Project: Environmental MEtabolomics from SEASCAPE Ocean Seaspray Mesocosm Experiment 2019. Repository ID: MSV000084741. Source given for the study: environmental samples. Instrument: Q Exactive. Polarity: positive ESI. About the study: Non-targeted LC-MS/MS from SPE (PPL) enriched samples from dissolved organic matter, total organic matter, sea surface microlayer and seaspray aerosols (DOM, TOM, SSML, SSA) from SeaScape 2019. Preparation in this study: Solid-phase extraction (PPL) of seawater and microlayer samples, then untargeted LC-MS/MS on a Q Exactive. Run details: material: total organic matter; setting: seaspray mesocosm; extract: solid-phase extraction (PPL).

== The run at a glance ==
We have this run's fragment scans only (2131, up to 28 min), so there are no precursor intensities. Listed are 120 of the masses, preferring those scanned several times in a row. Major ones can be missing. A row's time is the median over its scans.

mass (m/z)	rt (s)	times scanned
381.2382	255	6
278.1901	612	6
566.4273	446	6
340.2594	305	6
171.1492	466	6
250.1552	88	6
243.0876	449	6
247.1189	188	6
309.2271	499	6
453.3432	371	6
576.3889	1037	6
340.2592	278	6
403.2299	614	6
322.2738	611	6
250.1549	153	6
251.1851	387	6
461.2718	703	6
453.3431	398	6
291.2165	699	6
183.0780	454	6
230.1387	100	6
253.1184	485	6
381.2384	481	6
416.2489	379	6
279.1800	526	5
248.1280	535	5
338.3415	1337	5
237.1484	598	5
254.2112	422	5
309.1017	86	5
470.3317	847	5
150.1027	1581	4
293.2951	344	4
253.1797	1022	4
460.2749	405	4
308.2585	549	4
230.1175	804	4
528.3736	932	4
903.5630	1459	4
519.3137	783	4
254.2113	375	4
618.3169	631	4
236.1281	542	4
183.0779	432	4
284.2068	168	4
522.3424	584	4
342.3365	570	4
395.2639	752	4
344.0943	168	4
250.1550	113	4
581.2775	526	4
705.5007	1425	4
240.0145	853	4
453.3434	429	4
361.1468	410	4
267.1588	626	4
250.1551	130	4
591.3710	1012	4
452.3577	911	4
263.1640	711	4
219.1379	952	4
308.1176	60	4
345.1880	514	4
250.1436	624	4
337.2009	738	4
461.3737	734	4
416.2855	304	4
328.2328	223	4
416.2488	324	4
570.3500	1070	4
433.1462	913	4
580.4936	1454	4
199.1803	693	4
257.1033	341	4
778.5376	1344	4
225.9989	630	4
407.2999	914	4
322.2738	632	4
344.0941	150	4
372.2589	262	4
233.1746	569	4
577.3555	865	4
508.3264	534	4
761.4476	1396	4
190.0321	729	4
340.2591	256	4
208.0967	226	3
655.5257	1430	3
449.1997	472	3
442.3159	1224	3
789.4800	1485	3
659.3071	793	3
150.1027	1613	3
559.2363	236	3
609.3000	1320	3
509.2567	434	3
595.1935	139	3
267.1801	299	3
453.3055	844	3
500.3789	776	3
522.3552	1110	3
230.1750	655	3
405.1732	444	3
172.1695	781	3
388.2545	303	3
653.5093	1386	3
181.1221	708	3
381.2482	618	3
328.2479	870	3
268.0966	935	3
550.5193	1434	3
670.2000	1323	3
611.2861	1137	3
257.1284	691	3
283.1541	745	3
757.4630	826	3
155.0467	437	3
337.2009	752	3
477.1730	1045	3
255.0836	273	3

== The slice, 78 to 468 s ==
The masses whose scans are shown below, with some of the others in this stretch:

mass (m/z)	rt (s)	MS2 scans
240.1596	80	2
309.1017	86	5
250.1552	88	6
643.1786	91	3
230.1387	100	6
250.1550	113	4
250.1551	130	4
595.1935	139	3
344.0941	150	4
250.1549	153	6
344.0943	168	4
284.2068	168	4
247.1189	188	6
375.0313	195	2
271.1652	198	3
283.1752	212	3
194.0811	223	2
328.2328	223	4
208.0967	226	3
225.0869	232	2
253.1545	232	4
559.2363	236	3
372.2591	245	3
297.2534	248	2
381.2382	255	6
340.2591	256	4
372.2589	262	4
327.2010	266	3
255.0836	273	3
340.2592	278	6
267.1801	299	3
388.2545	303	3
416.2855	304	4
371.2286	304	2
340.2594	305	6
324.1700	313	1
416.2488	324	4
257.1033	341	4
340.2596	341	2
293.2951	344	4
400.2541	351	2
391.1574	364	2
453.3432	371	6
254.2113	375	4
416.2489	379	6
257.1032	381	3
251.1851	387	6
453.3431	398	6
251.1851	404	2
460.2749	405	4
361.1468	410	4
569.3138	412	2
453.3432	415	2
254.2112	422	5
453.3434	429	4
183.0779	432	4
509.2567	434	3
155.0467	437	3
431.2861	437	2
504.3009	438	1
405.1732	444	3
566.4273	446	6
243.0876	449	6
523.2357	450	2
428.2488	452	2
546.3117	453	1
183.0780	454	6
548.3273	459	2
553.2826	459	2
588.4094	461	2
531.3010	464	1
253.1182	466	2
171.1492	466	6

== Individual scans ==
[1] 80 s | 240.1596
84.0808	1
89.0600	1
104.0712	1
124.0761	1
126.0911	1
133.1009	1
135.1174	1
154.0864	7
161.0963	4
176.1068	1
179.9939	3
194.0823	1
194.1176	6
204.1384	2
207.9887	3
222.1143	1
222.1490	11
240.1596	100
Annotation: Ion formula C13H22NO3+; adduct and structure open. (p = 0.99).
Fragment ions: 240.1596 C13H22NO3+ (precursor); 222.1490 C13H20NO2+ loss of H2O; 204.1384 C13H18NO+ loss of 2 H2O; 194.1176 C11H16NO2+ loss of C2H6O; 176.1068 C11H14NO+; 161.0963 C11H13O+; 154.0864 C8H12NO2+ loss of C5H10O; 135.1174 C10H15+; 133.1009 C10H13+; 126.0911 C7H12NO+; 124.0761 C7H10NO+; 104.0712 C4H10NO2+; 84.0808 C5H10N+

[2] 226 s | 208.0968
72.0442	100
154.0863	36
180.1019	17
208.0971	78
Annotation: Ion formula C11H14NO3+; adduct and structure open. (p = 1.00).
Fragment ions: 208.0971 C11H14NO3+ (precursor); 180.1019 C10H14NO2+ loss of CO; 154.0863 C8H12NO2+ loss of C3H2O; 72.0442 C3H6NO+

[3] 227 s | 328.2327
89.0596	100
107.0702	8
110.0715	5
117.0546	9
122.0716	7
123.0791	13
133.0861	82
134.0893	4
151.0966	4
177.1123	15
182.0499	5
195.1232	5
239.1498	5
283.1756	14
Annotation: C14H34NO7+; most likely C14H30O7 as [M+NH4]+. No structure assigned. (p = 0.92). Class: Organooxygen compounds.
Fragment ions: 283.1756 C12H27O7+ loss of C2H7N; 195.1232 C8H19O5+; 177.1123 C8H17O4+; 151.0966 C6H15O4+; 133.0861 C6H13O3+; 117.0546 C5H9O3+; 107.0702 C4H11O3+; 89.0596 C4H9O2+
Candidates for C14H30O7 [M+NH4]+, with the chance of each: 0.48 CCOCCOCCOCCOCCOCCOCCO; 0.03 CCC(O)COCCOCCOCCOCCOCCO; 0.49 something else

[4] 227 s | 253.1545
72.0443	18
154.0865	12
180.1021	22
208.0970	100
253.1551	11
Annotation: C13H21N2O3+; most likely C13H20N2O3 as [M+H]+. No structure assigned. (p = 0.76).
Fragment ions: 253.1551 C13H21N2O3+ (precursor); 208.0970 C11H14NO3+ loss of C2H7N; 180.1021 C10H14NO2+ loss of C3H7NO; 154.0865 C8H12NO2+ loss of C5H9NO; 72.0443 C3H6NO+
Candidates for C13H20N2O3 [M+H]+, with the chance of each: 0.06 COc1ccc(OC(=O)N(C)C)c(CN(C)C)c1; 0.04 COc1ccc(CN(C)C)c(OC(=O)N(C)C)c1; 0.90 something else

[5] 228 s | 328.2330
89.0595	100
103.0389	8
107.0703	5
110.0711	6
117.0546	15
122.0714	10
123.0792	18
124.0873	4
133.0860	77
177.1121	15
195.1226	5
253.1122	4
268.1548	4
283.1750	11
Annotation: C14H34NO7+; most likely C14H30O7 as [M+NH4]+. No structure assigned. (p = 0.90). Class: Organooxygen compounds.
Fragment ions: 283.1750 C12H27O7+ loss of C2H7N; 195.1226 C8H19O5+; 177.1121 C8H17O4+; 133.0860 C6H13O3+; 117.0546 C5H9O3+; 107.0703 C4H11O3+; 103.0389 C4H7O3+; 89.0595 C4H9O2+
Candidates for C14H30O7 [M+NH4]+, with the chance of each: 0.48 CCOCCOCCOCCOCCOCCOCCO; 0.03 CCC(O)COCCOCCOCCOCCOCCO; 0.49 something else

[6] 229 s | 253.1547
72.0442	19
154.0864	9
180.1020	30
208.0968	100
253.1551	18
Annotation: C13H21N2O3+; most likely C13H20N2O3 as [M+H]+. No structure assigned. (p = 0.76).
Fragment ions: 253.1551 C13H21N2O3+ (precursor); 208.0968 C11H14NO3+ loss of C2H7N; 180.1020 C10H14NO2+ loss of C3H7NO; 154.0864 C8H12NO2+ loss of C5H9NO; 72.0442 C3H6NO+
Candidates for C13H20N2O3 [M+H]+, with the chance of each: 0.06 COc1ccc(OC(=O)N(C)C)c(CN(C)C)c1; 0.04 COc1ccc(CN(C)C)c(OC(=O)N(C)C)c1; 0.90 something else

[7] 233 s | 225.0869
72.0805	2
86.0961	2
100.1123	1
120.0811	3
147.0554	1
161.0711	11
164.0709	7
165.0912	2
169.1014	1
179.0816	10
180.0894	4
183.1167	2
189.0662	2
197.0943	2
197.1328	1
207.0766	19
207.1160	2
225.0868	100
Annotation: C10H13N2O4+; most likely C10H12N2O4 as [M+H]+. No structure assigned. (p = 0.84).
Fragment ions: 225.0868 C10H13N2O4+ (precursor); 207.0766 C10H11N2O3+ loss of H2O; 189.0662 C10H9N2O2+ loss of 2 H2O; 180.0894 C9H12N2O2+•; 179.0816 C9H11N2O2+ loss of CH2O2; 164.0709 C9H10NO2+ loss of CH3NO2; 161.0711 C9H9N2O+ loss of CH2O2 + H2O; 147.0554 C8H7N2O+ loss of C2H6O3; 120.0811 C8H10N+; 72.0805 C4H10N+

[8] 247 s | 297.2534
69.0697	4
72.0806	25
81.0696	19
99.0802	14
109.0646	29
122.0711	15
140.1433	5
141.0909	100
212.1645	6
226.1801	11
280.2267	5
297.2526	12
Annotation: Ion formula C17H33N2O2+; adduct and structure open. (p = 0.97).
Fragment ions: 297.2526 C17H33N2O2+ (precursor); 280.2267 C17H30NO2+ loss of NH3; 226.1801 C13H24NO2+ loss of C4H9N; 212.1645 C12H22NO2+ loss of C5H11N; 141.0909 C8H13O2+; 140.1433 C9H18N+; 109.0646 C7H9O+; 99.0802 C6H11O+; 81.0696 C6H9+; 72.0806 C4H10N+; 69.0697 C5H9+

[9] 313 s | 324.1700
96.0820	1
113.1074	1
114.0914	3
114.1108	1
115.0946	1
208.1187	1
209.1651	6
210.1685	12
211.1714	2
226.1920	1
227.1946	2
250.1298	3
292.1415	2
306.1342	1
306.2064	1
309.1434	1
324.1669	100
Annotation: Neutral losses: H3PO4 to 226.1920. Fragments with one fitting formula: 114.0914 C6H12NO+, 113.1074 C6H13N2+.

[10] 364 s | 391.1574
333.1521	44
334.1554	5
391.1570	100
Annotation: C15H28NaO10+; most likely C15H28O10 as [M+Na]+. No structure assigned. (p = 0.97).
Fragment ions: 391.1570 C15H28NaO10+ (precursor); 333.1521 C13H26NaO8+ loss of C2H2O2
Candidates for C15H28O10 [M+Na]+, with the chance of each: 0.43 COC(=O)COCCOCCOCCOCCOCCOCC(=O)O; 0.57 something else

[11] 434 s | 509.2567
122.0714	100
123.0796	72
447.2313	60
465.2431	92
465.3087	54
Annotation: Ion formula C21H42NaO12+; adduct and structure open. This ion alone may not settle the call.

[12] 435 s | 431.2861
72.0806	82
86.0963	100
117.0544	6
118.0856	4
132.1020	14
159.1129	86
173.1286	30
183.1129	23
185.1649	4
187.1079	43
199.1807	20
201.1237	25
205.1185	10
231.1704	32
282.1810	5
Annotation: C20H39N4O6+; most likely C20H38N4O6 as [M+H]+. No structure assigned. (p = 0.99). Class: Polypeptides.
Fragment ions: 282.1810 C14H24N3O3+; 231.1704 C11H23N2O3+; 205.1185 C8H17N2O4+; 201.1237 C9H17N2O3+; 199.1807 C11H23N2O+; 187.1079 C8H15N2O3+; 185.1649 C10H21N2O+; 183.1129 C9H15N2O2+; 173.1286 C8H17N2O2+; 159.1129 C7H15N2O2+; 132.1020 C6H14NO2+; 118.0856 C5H12NO2+; 117.0544 C5H9O3+; 86.0963 C5H12N+; 72.0806 C4H10N+

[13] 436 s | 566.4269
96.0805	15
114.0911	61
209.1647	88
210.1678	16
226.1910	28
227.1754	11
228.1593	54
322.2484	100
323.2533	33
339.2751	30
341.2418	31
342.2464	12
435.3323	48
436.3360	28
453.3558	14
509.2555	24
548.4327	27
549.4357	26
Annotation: Ion formula probably C30H56N5O5+. (p = 0.64).
Fragment ions: 453.3558 C25H47N3O4+•; 435.3323 C24H43N4O3+; 341.2418 C16H31N5O3+•; 339.2751 C18H35N4O2+; 322.2484 C18H32N3O2+; 228.1593 C12H22NO3+; 227.1754 C12H23N2O2+; 226.1910 C12H24N3O+; 209.1647 C12H21N2O+; 114.0911 C6H12NO+; 96.0805 C6H10N+
Candidates for C30H55N5O5 [M+H]+, with the chance of each: 0.11 O=C1CCCCCNC(=O)CCCCCNC(=O)CCCCCNC(=O)CCCCCNC(=O)CCCCCN1; 0.07 N#CCCCCCNC(=O)CCCCCNC(=O)CCCCCNC(=O)CCCCCNC(=O)CCCCCO (in silico); 0.82 something else

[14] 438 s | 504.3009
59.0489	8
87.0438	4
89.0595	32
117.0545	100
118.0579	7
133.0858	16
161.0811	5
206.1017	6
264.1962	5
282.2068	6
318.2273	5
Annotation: Likely COC(=O)COCCOCCOCCOCCOCCOCCOCCOCCOCCO (C21H42O12, [M+NH4]+). (p = 0.77). Class: Carboxylic acids and derivatives.
Fragment ions: 264.1962 C16H26NO2+; 206.1017 C8H16NO5+; 161.0811 C7H13O4+; 133.0858 C6H13O3+; 117.0545 C5H9O3+; 89.0595 C4H9O2+; 87.0438 C4H7O2+; 59.0489 C3H7O+
Candidates for C21H42O12 [M+NH4]+, with the chance of each: 0.77 COC(=O)COCCOCCOCCOCCOCCOCCOCCOCCOCCO; 0.23 something else

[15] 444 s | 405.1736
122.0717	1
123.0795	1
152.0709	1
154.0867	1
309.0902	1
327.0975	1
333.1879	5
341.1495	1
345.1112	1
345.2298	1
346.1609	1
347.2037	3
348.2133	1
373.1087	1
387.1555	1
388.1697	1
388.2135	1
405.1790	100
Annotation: Fragments with one fitting formula: 152.0709 C8H10NO2+, 122.0717 C6H8N3+.

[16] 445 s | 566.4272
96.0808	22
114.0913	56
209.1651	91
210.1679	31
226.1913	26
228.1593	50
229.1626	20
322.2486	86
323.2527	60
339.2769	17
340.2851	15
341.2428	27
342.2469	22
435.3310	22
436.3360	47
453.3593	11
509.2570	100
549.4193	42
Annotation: Ion formula probably C30H56N5O5+. This scan alone may not settle the call. (p = 0.85).
Fragment ions: 453.3593 C28H45N4O+; 341.2428 C18H33N2O4+; 340.2851 C20H38NO3+; 322.2486 C18H32N3O2+; 228.1593 C12H22NO3+; 226.1913 C12H24N3O+; 209.1651 C12H21N2O+; 114.0913 C6H12NO+; 96.0808 C6H10N+

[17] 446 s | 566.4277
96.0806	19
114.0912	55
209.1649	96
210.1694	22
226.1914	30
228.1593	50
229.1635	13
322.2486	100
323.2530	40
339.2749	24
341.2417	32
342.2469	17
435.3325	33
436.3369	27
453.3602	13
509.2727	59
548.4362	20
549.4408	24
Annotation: [M+H]+ of C30H55N5O5; best candidate, uncertain: O=C1CCCCCNC(=O)CCCCCNC(=O)CCCCCNC(=O)CCCCCNC(=O)CCCCCN1. This scan alone may not settle the call. (p = 0.53).
Fragment ions: 435.3325 C24H43N4O3+; 341.2417 C16H31N5O3+•; 339.2749 C18H35N4O2+; 322.2486 C18H32N3O2+; 228.1593 C12H22NO3+; 226.1914 C12H24N3O+; 209.1649 C12H21N2O+; 114.0912 C6H12NO+; 96.0806 C6H10N+
Candidates for C30H55N5O5 [M+H]+, with the chance of each: 0.53 O=C1CCCCCNC(=O)CCCCCNC(=O)CCCCCNC(=O)CCCCCNC(=O)CCCCCN1; 0.47 something else

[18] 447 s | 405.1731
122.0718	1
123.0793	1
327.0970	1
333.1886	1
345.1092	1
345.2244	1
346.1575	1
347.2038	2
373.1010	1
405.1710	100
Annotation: Ion formula probably C16H30NaO10+. This ion alone may not settle the call.

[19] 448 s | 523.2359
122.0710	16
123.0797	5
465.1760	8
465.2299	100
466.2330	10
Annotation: Ion formula probably C21H40NaO13+. (p = 0.50).
Fragment ions: 465.2299 C19H38NaO11+ loss of C2H2O2; 123.0797 C8H11O+
Candidates for C21H40O13 [M+Na]+, with the chance of each: 0.46 COC(=O)COCCOCCOCCOCCOCCOCCOCCOCCOCC(=O)O; 0.54 something else

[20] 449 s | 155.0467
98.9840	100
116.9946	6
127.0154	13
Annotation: Likely Diethyl hydrogen phosphate, CCOP(=O)(O)OCC (C4H11O4P, [M+H]+). (p = 0.89). Class: Organic phosphoric acids and derivatives.
Fragment ions: 127.0154 C2H8O4P+ loss of C2H4; 98.9840 H4O4P+ loss of C4H8
Candidates for C4H11O4P [M+H]+, with the chance of each: 0.89 Diethyl hydrogen phosphate, CCOP(=O)(O)OCC; 0.11 something else

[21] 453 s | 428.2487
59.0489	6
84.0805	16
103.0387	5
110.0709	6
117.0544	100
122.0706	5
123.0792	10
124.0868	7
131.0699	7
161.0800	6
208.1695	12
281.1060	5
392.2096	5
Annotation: C18H38NO10+; most likely C18H34O10 as [M+NH4]+. No structure assigned. This scan alone may not settle the call. (p = 0.77).
Fragment ions: 208.1695 C13H22NO+; 161.0800 C7H13O4+; 131.0699 C6H11O3+; 117.0544 C5H9O3+; 103.0387 C4H7O3+; 59.0489 C3H7O+
Candidates for C18H34O10 [M+NH4]+, with the chance of each: 0.31 CCOC(=O)CCOCCOCCOCCOCCOCCOCC(=O)OC; 0.69 something else

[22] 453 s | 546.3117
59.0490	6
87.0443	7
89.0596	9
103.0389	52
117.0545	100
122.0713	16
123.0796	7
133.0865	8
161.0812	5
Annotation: C23H48NO13+; most likely C23H44O13 as [M+NH4]+. No structure assigned. (p = 0.98).
Fragment ions: 161.0812 C7H13O4+; 133.0865 C6H13O3+; 123.0796 C8H11O+; 117.0545 C5H9O3+; 103.0389 C4H7O3+; 89.0596 C4H9O2+; 87.0443 C4H7O2+; 59.0490 C3H7O+
Candidates for C23H44O13 [M+NH4]+, with the chance of each: 0.13 CCOC(=O)COCCOCCOCCOCCOCCOCCOCCOCCOCC(=O)OC (in silico); 0.08 COC(=O)CCOCCOCCOCCOCCOCCOCCOCCOCCOCC(=O)OC; 0.06 COC(=O)COCCOCCOCCOCCOCCOCCOCCOCCOCCOC(C)=O; 0.04 CCOC(=O)CCOCCOCCOCCOCCOCCOCCOCCOCCOCC(=O)O; 0.03 COC(=O)CCOCCOCCOCCOCCOCCOCCOCCOCCOCCC(=O)O; 0.66 something else

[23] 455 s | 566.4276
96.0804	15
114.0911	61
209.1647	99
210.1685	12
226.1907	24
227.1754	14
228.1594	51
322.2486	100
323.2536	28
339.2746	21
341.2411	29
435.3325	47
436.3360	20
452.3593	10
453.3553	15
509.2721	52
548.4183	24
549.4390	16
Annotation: Ion formula probably C30H56N5O5+. (p = 0.64).
Fragment ions: 548.4183 C30H54N5O4+ loss of H2O; 453.3553 C25H47N3O4+•; 452.3593 C24H46N5O3+; 435.3325 C24H43N4O3+; 341.2411 C16H31N5O3+•; 339.2746 C18H35N4O2+; 322.2486 C18H32N3O2+; 228.1594 C12H22NO3+; 227.1754 C12H23N2O2+; 226.1907 C12H24N3O+; 209.1647 C12H21N2O+; 114.0911 C6H12NO+; 96.0804 C6H10N+
Candidates for C30H55N5O5 [M+H]+, with the chance of each: 0.11 O=C1CCCCCNC(=O)CCCCCNC(=O)CCCCCNC(=O)CCCCCNC(=O)CCCCCN1; 0.07 N#CCCCCCNC(=O)CCCCCNC(=O)CCCCCNC(=O)CCCCCNC(=O)CCCCCO (in silico); 0.82 something else

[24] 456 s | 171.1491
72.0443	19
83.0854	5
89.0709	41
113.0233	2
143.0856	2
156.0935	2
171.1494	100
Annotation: C9H19N2O+; most likely C9H18N2O as [M+H]+. No structure assigned. (p = 0.89).
Fragment ions: 171.1494 C9H19N2O+ (precursor); 89.0709 C3H9N2O+ loss of C6H10; 83.0854 C6H11+ loss of C3H8N2O; 72.0443 C3H6NO+ loss of C6H13N
Candidates for C9H18N2O [M+H]+, with the chance of each: 0.28 3-Cyclohexyl-1,1-dimethylurea, CN(C)C(=O)NC1CCCCC1; 0.72 something else

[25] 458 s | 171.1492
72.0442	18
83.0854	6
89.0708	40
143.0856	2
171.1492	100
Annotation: C9H19N2O+; most likely C9H18N2O as [M+H]+. No structure assigned. (p = 0.89).
Fragment ions: 171.1492 C9H19N2O+ (precursor); 89.0708 C3H9N2O+ loss of C6H10; 83.0854 C6H11+ loss of C3H8N2O; 72.0442 C3H6NO+ loss of C6H13N
Candidates for C9H18N2O [M+H]+, with the chance of each: 0.28 3-Cyclohexyl-1,1-dimethylurea, CN(C)C(=O)NC1CCCCC1; 0.72 something else

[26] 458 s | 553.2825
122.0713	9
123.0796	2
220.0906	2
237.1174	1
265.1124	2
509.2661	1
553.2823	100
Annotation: Ion formula C23H46NaO13+; adduct and structure open. This ion alone may not settle the call.

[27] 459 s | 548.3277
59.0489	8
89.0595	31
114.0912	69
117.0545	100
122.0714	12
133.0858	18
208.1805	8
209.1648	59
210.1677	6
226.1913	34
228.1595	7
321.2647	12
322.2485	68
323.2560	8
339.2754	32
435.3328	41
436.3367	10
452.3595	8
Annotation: Ion formula C23H50NO13+; adduct and structure open.

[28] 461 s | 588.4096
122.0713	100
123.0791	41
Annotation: [M+Na]+ of C30H55N5O5; best candidate, uncertain: O=C1CCCCCNC(=O)CCCCCNC(=O)CCCCCNC(=O)CCCCCNC(=O)CCCCCN1. This ion alone may not settle the call. (p = 0.53).
Fragment ions: 123.0791 C6H9N3+•; 122.0713 C6H8N3+

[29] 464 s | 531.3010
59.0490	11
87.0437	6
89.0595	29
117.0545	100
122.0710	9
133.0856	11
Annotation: [M+H]+ of C23H46O13; best candidate, uncertain: COC(=O)COCCOCCOCCOCCOCCOCCOCCOCCOCCOCCO. (p = 0.68). Class: Carboxylic acids and derivatives.
Fragment ions: 133.0856 C6H13O3+; 117.0545 C5H9O3+; 89.0595 C4H9O2+; 87.0437 C4H7O2+; 59.0490 C3H7O+
Candidates for C23H46O13 [M+H]+, with the chance of each: 0.68 COC(=O)COCCOCCOCCOCCOCCOCCOCCOCCOCCOCCO; 0.03 O=C(O)CCOCCOCCOCCOCCOCCOCCOCCOCCOCCOCCO; 0.29 something else

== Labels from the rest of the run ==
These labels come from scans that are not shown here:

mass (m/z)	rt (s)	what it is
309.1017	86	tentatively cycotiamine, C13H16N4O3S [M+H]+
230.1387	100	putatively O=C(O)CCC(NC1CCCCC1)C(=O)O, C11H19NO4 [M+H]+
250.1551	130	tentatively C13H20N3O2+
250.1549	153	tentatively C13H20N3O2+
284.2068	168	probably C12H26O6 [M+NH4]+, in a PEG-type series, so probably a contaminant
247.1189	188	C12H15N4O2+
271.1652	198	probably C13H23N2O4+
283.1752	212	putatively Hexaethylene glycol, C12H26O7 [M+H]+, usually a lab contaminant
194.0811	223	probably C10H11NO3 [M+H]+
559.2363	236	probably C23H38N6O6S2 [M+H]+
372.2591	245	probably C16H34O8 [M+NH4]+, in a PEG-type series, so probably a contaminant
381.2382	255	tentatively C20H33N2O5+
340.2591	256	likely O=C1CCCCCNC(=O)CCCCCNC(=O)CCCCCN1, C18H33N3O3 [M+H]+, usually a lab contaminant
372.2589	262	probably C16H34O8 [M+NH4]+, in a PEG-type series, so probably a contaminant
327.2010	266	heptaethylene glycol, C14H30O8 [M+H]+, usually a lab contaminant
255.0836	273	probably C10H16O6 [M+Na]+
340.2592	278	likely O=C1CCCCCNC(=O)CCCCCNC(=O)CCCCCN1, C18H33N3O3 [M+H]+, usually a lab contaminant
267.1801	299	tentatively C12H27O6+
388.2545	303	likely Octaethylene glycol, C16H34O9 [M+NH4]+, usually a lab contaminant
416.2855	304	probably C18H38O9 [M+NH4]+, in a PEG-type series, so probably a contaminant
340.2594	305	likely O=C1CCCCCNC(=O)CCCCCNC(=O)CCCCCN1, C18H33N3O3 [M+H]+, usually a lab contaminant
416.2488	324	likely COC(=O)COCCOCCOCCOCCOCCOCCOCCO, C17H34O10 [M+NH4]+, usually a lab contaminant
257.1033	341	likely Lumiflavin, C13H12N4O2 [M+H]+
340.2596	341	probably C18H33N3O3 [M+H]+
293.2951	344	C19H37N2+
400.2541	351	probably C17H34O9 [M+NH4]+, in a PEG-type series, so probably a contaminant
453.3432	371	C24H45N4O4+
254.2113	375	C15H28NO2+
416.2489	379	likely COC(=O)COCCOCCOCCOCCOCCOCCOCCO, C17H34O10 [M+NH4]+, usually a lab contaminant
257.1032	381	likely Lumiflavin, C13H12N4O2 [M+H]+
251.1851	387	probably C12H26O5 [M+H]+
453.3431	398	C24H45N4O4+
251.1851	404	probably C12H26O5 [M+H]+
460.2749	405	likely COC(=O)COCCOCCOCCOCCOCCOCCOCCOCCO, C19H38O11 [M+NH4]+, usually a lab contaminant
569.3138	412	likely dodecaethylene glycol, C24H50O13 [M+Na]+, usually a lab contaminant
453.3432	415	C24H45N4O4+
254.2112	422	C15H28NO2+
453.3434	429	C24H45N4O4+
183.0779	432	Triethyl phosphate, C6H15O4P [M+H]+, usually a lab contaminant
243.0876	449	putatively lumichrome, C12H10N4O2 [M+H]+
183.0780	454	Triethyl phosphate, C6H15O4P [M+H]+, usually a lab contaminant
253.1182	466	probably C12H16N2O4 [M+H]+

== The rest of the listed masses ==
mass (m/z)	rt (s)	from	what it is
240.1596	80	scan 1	C13H22NO3+
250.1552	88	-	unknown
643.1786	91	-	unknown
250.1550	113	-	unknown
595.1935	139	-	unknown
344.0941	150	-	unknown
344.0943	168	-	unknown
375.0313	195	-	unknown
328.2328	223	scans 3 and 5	probably C14H30O7 [M+NH4]+, in a PEG-type series, so probably a contaminant
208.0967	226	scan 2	C11H14NO3+
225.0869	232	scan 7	probably C10H12N2O4 [M+H]+
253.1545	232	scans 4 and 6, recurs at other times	probably C13H20N2O3 [M+H]+ (perhaps background, or a peak's tail)
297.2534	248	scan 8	C17H33N2O2+
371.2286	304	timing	probably [M+H]+ of the molecule that gives 388.2545 (likely Octaethylene glycol), usually a lab contaminant
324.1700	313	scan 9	unknown
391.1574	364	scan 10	probably C15H28O10 [M+Na]+, in a PEG-type series, so probably a contaminant
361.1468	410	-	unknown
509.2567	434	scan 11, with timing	probably [M+Na]+ of the molecule that gives 504.3009 (likely COC(=O)COCCOCCOCCOCCOCCOCCOCCOCCOCCO), usually a lab contaminant
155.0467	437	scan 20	likely Diethyl hydrogen phosphate, C4H11O4P [M+H]+, usually a lab contaminant
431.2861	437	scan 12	probably C20H38N4O6 [M+H]+
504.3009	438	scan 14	likely COC(=O)COCCOCCOCCOCCOCCOCCOCCOCCOCCO, C21H42O12 [M+NH4]+, usually a lab contaminant
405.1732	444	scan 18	tentatively C16H30NaO10+
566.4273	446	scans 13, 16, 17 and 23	tentatively O=C1CCCCCNC(=O)CCCCCNC(=O)CCCCCNC(=O)CCCCCNC(=O)CCCCCN1, C30H55N5O5 [M+H]+, usually a lab contaminant
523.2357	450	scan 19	tentatively C21H40NaO13+, in a PEG-type series, so probably a contaminant
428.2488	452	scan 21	probably C18H34O10 [M+NH4]+
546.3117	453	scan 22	probably C23H44O13 [M+NH4]+
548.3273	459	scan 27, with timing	probably [M+NH4]+ of the molecule that gives 531.3010 (tentatively COC(=O)COCCOCCOCCOCCOCCOCCOCCOCCOCCOCCO), usually a lab contaminant
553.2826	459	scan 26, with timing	probably [M+Na]+ of the molecule that gives 531.3010 (tentatively COC(=O)COCCOCCOCCOCCOCCOCCOCCOCCOCCOCCO), usually a lab contaminant
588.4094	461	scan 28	tentatively O=C1CCCCCNC(=O)CCCCCNC(=O)CCCCCNC(=O)CCCCCNC(=O)CCCCCN1, C30H55N5O5 [M+Na]+, usually a lab contaminant
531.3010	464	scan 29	tentatively COC(=O)COCCOCCOCCOCCOCCOCCOCCOCCOCCOCCO, C23H46O13 [M+H]+, usually a lab contaminant
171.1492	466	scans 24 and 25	probably C9H18N2O [M+H]+

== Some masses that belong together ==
- At 303 s, 2 masses probably come from one molecule, likely Octaethylene glycol (C16H34O9), usually a lab contaminant: 388.2545 [M+NH4]+ and 371.2286 [M+H]+.
- At 438 s, 2 masses probably come from one molecule, likely COC(=O)COCCOCCOCCOCCOCCOCCOCCOCCOCCO (C21H42O12), usually a lab contaminant: 504.3009 [M+NH4]+ and 509.2567 [M+Na]+.
- At 464 s, 3 masses probably come from one molecule, tentatively COC(=O)COCCOCCOCCOCCOCCOCCOCCOCCOCCOCCO (C23H46O13), usually a lab contaminant: 531.3010 [M+H]+, 553.2826 [M+Na]+ and 548.3273 [M+NH4]+.